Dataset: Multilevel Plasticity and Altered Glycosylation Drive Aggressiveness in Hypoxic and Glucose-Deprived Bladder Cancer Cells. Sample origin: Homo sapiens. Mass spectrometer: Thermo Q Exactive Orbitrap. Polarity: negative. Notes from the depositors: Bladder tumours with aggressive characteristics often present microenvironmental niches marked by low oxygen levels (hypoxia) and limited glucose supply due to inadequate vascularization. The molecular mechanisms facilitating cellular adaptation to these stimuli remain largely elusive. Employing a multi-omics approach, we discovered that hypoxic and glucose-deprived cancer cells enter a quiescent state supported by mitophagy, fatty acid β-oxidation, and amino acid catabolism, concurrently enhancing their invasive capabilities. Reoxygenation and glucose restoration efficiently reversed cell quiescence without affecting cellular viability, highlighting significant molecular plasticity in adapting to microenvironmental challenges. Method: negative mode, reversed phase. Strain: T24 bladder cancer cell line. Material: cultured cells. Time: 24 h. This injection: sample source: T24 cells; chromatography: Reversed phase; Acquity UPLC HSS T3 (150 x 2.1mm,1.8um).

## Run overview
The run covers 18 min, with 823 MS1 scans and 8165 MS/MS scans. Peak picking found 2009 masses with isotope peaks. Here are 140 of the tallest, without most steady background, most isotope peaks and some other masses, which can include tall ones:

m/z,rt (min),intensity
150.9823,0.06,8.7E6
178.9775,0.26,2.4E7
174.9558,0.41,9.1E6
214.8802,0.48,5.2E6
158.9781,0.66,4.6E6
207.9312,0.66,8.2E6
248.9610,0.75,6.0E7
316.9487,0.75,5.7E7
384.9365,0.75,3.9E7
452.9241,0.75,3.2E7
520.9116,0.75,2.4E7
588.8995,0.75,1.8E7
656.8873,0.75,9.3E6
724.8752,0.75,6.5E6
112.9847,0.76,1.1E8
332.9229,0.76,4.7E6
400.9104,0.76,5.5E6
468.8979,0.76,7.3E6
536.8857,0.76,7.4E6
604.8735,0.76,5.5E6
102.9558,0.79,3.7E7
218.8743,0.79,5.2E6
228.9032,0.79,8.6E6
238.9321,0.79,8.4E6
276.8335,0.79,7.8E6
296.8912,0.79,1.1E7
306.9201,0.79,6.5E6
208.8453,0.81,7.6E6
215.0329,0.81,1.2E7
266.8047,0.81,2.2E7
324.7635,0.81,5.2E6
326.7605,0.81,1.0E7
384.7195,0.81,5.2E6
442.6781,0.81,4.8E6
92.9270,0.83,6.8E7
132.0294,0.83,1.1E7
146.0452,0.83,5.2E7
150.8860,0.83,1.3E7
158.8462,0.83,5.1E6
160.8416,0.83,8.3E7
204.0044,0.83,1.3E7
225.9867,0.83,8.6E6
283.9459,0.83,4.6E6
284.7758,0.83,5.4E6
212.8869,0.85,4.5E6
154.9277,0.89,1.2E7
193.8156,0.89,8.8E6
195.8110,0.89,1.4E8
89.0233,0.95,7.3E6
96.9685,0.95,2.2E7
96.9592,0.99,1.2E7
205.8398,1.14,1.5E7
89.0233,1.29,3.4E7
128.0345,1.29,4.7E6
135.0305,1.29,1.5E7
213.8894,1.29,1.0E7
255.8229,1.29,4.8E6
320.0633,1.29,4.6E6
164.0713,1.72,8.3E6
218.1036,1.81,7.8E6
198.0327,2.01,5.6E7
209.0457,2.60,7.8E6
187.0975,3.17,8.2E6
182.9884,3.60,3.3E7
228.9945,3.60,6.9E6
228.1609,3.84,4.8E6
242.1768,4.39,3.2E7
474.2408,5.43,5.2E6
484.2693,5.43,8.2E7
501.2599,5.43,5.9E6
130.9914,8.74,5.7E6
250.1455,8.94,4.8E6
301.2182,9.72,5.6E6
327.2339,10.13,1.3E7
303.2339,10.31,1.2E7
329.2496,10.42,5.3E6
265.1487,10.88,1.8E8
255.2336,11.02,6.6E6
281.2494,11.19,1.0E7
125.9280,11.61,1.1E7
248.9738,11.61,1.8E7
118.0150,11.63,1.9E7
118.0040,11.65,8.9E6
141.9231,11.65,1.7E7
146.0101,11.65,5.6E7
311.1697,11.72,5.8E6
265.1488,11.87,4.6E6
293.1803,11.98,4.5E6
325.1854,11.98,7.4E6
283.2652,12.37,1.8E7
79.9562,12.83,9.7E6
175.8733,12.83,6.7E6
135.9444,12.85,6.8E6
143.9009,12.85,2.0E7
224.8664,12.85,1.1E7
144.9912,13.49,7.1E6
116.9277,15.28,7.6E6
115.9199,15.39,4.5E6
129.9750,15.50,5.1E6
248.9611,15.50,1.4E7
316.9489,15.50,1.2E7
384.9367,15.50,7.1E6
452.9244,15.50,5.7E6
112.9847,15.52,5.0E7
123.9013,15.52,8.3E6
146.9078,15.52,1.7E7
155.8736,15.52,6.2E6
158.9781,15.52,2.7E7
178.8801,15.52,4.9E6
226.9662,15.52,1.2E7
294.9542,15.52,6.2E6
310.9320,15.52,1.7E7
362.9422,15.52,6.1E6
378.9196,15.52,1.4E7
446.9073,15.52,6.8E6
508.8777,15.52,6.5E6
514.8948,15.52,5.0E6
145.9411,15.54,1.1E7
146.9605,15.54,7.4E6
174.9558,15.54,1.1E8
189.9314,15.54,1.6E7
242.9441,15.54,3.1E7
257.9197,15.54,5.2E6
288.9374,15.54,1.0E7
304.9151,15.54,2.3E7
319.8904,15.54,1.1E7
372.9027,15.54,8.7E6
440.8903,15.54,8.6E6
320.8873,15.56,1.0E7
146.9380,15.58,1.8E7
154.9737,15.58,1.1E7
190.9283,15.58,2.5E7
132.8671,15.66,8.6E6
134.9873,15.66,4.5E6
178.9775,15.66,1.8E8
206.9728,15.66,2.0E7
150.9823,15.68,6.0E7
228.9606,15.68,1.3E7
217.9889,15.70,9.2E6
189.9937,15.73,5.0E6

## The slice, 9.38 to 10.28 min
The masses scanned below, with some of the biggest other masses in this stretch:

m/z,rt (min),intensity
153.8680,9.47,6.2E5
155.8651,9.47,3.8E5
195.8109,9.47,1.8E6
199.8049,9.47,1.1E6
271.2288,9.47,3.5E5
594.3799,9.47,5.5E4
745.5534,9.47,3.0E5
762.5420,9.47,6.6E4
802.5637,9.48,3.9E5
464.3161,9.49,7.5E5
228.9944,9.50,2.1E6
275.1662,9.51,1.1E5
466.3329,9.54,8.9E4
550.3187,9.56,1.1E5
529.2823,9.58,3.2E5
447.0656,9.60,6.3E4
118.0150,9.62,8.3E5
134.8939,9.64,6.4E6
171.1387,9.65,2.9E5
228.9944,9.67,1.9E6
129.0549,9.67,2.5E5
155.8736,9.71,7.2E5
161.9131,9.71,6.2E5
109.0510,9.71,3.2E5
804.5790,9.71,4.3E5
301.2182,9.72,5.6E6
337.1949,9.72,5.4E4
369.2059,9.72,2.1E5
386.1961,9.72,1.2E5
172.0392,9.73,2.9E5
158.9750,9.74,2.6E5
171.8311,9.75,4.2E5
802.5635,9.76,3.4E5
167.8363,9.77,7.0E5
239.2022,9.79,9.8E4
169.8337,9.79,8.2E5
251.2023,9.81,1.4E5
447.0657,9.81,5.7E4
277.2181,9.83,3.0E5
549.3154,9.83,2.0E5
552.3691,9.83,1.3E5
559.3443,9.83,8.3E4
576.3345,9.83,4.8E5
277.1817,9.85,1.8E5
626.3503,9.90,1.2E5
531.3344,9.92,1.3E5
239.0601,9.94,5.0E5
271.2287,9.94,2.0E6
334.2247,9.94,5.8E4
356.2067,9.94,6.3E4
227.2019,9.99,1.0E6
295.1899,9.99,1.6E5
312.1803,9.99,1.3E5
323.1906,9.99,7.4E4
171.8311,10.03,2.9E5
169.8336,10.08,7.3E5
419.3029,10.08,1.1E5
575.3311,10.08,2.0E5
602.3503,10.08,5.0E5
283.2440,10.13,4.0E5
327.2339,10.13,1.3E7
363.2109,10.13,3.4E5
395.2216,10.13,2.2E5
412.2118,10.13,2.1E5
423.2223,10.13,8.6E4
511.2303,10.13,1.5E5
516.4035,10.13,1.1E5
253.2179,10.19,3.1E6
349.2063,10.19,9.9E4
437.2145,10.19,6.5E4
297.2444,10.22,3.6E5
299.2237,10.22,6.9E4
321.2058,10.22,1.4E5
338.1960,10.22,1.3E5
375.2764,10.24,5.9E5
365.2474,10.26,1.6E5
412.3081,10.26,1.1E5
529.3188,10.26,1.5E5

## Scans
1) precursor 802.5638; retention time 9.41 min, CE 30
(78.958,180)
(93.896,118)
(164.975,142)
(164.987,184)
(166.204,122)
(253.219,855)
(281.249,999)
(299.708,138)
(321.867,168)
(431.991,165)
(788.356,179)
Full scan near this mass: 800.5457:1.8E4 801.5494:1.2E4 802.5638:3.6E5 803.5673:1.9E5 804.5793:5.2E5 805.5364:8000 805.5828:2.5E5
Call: Composition C43H81NO10P-; not identified further. This scan alone may not settle the call.
Peak formulas, by exact mass:
- 253.219 C16H29O2-
- 281.249 C18H33O2-

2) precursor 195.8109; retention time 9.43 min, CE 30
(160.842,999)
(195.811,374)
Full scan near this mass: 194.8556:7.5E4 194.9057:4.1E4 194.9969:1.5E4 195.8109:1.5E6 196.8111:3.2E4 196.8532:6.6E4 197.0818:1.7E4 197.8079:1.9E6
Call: Reads as inorganic or metal-containing ion. This scan alone may not settle the call.

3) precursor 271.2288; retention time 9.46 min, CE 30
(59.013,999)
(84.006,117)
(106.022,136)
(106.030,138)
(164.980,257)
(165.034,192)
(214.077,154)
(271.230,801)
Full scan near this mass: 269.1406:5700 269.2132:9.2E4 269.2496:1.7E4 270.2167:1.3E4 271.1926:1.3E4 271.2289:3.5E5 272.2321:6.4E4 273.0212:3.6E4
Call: Best ion formula, uncertain: C16H31O3-. This scan alone may not settle the call.

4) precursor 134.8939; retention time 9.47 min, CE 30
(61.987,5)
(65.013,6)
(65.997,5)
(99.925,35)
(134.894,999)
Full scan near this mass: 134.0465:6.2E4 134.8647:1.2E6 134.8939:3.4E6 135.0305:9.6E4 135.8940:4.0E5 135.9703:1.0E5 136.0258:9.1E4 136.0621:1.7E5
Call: Reads as inorganic or metal-containing ion.

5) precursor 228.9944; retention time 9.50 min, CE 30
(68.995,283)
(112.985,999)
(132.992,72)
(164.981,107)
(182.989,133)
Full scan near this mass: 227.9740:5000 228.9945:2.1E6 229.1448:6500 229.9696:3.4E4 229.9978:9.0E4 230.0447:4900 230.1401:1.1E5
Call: Composition C4H3F6O4-; not identified further. This ion alone may not settle the call.

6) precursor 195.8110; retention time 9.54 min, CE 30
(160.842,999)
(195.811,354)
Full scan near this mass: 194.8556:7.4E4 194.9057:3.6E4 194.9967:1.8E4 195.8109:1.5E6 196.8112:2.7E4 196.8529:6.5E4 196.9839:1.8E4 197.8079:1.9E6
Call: Reads as inorganic or metal-containing ion. This scan alone may not settle the call.

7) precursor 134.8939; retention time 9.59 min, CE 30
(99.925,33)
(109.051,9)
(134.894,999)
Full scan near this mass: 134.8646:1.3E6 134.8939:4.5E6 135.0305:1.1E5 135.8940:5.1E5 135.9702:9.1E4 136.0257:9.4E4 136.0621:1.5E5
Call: Reads as inorganic or metal-containing ion. This scan alone may not settle the call.

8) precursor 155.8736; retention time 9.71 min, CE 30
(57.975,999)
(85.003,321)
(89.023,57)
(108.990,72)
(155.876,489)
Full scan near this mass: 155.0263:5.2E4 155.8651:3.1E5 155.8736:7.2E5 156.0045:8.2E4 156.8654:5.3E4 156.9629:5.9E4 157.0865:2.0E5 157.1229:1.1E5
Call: Reads as inorganic or metal-containing ion. This scan alone may not settle the call.

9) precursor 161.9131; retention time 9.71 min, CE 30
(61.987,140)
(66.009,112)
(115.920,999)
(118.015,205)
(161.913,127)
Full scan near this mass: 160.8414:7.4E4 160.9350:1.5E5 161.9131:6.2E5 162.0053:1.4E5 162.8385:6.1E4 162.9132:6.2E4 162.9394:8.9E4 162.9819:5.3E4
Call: Reads as inorganic or metal-containing ion.

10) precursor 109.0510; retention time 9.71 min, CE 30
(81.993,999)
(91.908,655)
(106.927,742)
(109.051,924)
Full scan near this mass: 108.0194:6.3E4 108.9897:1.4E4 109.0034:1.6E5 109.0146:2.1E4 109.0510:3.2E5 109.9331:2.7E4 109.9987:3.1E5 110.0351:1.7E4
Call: Best ion formula, uncertain: C3H9O4-. This scan alone may not settle the call. Much of the strong signal is not assigned to this ion.

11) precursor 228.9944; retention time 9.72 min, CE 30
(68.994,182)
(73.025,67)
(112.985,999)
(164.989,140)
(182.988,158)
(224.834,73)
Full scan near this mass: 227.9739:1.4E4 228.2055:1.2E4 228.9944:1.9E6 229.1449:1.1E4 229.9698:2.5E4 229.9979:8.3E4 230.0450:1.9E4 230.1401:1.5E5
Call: Best ion formula, uncertain: C4H3F6O4-. This ion alone may not settle the call.

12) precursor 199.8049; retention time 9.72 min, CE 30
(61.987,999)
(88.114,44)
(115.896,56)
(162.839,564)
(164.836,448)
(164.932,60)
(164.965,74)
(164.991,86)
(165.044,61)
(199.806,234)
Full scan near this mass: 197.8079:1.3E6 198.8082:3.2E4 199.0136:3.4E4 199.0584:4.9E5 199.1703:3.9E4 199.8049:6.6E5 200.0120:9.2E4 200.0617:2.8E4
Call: Reads as inorganic or metal-containing ion. The spectrum may be mixed.

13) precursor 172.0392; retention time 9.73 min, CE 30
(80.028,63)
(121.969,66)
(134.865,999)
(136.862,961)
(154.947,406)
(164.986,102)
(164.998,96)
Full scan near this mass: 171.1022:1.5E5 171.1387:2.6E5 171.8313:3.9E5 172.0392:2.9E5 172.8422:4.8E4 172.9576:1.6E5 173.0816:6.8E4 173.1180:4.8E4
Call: Reads as inorganic or metal-containing ion. The spectrum may be mixed.

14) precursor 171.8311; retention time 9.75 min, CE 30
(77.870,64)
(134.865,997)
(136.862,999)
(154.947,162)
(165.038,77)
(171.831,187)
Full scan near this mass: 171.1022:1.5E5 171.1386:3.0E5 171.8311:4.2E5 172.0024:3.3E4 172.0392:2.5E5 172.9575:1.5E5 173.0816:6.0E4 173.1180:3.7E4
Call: Reads as inorganic or metal-containing ion. This scan alone may not settle the call. The spectrum may be mixed.

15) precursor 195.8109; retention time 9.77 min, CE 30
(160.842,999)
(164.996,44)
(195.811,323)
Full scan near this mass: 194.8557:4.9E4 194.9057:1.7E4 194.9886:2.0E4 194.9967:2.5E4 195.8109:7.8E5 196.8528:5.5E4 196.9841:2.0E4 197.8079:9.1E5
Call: Reads as inorganic or metal-containing ion.

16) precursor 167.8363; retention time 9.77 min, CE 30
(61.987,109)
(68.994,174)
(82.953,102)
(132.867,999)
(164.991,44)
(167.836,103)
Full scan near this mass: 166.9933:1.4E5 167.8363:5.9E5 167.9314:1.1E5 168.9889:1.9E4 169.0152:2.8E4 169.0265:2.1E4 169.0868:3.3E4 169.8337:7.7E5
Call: Reads as inorganic or metal-containing ion.

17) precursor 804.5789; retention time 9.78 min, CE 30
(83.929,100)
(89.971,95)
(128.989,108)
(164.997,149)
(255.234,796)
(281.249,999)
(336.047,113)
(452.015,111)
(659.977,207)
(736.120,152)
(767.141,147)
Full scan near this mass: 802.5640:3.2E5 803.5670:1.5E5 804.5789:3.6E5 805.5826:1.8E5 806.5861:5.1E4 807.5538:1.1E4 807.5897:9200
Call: Likely the lipid PC 34:1 (C42H82NO8P, [M+HCOO]-). This scan alone may not settle the call.
Peak formulas, by exact mass:
- 164.997 C4H6O5P-
- 255.234 C16H31O2-
- 281.249 C18H33O2-

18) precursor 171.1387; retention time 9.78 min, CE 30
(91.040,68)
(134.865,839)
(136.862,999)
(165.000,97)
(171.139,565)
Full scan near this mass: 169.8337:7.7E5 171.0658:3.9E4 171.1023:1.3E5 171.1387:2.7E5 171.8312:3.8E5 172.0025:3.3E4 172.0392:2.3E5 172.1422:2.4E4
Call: Best ion formula, uncertain: C10H19O2-. Much of the strong signal is not assigned to this ion. The spectrum may be mixed.

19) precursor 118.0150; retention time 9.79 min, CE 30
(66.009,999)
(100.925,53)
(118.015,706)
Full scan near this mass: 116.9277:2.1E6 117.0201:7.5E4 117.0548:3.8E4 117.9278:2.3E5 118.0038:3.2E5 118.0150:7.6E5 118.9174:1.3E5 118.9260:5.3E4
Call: Best ion formula, uncertain: C3H4NO4-. This scan alone may not settle the call.

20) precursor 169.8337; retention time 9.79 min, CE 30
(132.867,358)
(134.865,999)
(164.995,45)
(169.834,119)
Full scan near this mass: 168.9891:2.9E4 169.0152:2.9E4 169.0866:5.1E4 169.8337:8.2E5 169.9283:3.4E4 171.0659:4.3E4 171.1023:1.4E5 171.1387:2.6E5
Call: Reads as inorganic or metal-containing ion.

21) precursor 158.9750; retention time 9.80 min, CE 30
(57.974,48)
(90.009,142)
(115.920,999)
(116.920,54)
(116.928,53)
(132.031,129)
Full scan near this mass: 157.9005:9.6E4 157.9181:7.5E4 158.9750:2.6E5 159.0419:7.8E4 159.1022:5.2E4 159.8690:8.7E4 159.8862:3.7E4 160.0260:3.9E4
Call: Reads as inorganic or metal-containing ion. The spectrum may be mixed.

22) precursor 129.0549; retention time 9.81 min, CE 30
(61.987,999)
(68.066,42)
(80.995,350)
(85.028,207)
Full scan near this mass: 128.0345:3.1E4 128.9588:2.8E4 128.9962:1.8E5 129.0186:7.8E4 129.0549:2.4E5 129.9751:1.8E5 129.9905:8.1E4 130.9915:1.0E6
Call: Best ion formula, uncertain: C6H9O3-. This scan alone may not settle the call. Much of the strong signal is not assigned to this ion. The spectrum may be mixed.

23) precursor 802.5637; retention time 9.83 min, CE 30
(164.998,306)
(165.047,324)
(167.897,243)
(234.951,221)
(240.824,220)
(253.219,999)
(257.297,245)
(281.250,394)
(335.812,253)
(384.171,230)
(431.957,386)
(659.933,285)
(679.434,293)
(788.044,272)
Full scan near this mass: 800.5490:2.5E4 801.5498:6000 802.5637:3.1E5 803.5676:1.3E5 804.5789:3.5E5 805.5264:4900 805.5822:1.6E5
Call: Best ion formula, uncertain: C43H81NO10P-. This scan alone may not settle the call.

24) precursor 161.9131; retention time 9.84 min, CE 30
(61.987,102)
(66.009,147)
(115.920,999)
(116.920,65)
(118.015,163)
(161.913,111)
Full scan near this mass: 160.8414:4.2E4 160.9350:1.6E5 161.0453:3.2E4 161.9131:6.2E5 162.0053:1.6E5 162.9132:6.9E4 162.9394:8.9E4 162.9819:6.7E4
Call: Reads as inorganic or metal-containing ion.

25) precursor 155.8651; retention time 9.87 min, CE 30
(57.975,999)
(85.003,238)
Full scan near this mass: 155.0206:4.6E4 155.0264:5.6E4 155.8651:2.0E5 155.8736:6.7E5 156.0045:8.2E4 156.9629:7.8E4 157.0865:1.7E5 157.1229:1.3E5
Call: Reads as inorganic or metal-containing ion. The spectrum may be mixed.

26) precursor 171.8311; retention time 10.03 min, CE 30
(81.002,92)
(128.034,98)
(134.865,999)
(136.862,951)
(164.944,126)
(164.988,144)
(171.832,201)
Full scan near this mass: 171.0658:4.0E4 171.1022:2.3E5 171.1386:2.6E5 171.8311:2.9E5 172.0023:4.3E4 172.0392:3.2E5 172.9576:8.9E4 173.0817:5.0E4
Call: Reads as inorganic or metal-containing ion. The spectrum may be mixed.

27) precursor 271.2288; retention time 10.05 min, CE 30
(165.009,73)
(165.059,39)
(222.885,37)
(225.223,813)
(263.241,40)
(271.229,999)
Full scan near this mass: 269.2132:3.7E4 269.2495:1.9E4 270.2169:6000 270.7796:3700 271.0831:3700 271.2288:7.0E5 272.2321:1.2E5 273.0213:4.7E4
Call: Best ion formula, uncertain: C16H31O3-.
Peak formulas, by exact mass:
- 225.223 C15H29O- (CH2O2 lost)
- 271.229 precursor

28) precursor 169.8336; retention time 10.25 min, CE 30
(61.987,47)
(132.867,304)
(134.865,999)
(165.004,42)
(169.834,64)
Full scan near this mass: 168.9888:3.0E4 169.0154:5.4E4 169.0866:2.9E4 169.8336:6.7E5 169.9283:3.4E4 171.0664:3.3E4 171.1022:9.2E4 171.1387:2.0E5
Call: Reads as inorganic or metal-containing ion.

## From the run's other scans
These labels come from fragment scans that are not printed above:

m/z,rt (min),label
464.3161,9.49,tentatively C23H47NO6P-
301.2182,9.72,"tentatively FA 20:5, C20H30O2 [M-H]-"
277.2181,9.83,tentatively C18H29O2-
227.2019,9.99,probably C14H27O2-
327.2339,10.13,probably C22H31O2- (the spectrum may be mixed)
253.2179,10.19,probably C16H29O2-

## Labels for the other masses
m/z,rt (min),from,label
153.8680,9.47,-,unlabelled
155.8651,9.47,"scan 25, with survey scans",probably an isotope peak of 153.8680
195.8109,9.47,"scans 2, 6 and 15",probably an inorganic or metal-containing ion
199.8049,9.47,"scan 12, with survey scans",probably an isotope peak of 197.8079
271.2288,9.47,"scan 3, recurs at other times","tentatively C16H31O3- (perhaps background, or a peak's tail)"
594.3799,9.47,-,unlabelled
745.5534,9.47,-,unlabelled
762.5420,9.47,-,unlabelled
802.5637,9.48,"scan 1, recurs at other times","probably C43H81NO10P- (perhaps background, or a peak's tail)"
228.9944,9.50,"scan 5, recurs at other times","probably C4H3F6O4- (perhaps background, or a peak's tail)"
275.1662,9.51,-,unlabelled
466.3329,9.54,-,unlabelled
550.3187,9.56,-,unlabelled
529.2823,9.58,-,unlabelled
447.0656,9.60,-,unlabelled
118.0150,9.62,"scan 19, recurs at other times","tentatively C3H4NO4- (perhaps background, or a peak's tail)"
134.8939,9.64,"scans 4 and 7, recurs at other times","probably an inorganic or metal-containing ion (perhaps background, or a peak's tail)"
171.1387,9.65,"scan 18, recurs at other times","tentatively C10H19O2- (the spectrum may be mixed) (perhaps background, or a peak's tail)"
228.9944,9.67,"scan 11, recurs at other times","tentatively C4H3F6O4- (perhaps background, or a peak's tail)"
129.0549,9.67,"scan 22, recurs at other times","tentatively C6H9O3- (the spectrum may be mixed) (perhaps background, or a peak's tail)"
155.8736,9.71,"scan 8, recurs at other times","probably an inorganic or metal-containing ion (perhaps background, or a peak's tail)"
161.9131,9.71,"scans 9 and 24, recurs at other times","probably an inorganic or metal-containing ion (perhaps background, or a peak's tail)"
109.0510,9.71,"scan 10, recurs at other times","tentatively C3H9O4- (the spectrum may be mixed) (perhaps background, or a peak's tail)"
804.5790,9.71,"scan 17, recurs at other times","likely PC 34:1, C42H82NO8P [M+HCOO]- (perhaps background, or a peak's tail)"
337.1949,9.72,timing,probably [M+Cl]- of the molecule that gives 301.2182 (tentatively FA 20:5)
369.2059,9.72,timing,probably [M-H+HCOONa]- of the molecule that gives 301.2182 (tentatively FA 20:5)
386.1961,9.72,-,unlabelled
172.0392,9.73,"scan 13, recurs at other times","probably an inorganic or metal-containing ion (perhaps background, or a peak's tail)"
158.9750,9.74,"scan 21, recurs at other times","probably an inorganic or metal-containing ion (perhaps background, or a peak's tail)"
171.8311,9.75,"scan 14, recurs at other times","probably an inorganic or metal-containing ion (perhaps background, or a peak's tail)"
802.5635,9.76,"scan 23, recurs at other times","tentatively C43H81NO10P- (perhaps background, or a peak's tail)"
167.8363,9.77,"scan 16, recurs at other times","probably an inorganic or metal-containing ion (perhaps background, or a peak's tail)"
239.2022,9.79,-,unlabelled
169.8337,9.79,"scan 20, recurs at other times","probably an inorganic or metal-containing ion (perhaps background, or a peak's tail)"
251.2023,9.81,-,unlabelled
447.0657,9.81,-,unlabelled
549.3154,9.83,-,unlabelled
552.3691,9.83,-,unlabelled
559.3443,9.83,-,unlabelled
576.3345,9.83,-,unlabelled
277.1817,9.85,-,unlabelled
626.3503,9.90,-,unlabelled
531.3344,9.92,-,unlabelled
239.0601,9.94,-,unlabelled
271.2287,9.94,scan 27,tentatively C16H31O3-
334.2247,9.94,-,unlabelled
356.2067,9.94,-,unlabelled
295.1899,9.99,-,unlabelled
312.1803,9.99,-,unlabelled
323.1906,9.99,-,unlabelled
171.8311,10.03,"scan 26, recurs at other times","probably an inorganic or metal-containing ion (perhaps background, or a peak's tail)"
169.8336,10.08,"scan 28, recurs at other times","probably an inorganic or metal-containing ion (perhaps background, or a peak's tail)"
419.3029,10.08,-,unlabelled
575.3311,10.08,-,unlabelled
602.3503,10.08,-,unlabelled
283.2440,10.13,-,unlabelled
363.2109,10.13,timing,probably [M+Cl]- of the molecule that gives 327.2339 (C22H32O2)
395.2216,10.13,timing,probably [M-H+HCOONa]- of the molecule that gives 327.2339 (C22H32O2)
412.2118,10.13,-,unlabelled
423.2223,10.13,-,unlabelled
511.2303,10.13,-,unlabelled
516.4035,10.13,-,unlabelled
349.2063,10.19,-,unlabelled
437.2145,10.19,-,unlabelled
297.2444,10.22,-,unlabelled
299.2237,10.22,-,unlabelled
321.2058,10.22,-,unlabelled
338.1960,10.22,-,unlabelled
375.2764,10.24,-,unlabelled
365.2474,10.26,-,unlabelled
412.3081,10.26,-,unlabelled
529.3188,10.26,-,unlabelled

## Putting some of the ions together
- At 9.72 min, 3 masses probably come from one molecule, tentatively FA 20:5 (C20H30O2): 301.2182 [M-H]-, 337.1949 [M+Cl]- and 369.2059 [M-H+HCOONa]-.
- At 10.13 min, 3 masses probably come from one molecule, C22H32O2: 327.2339 [M-H]-, 363.2109 [M+Cl]- and 395.2216 [M-H+HCOONa]-.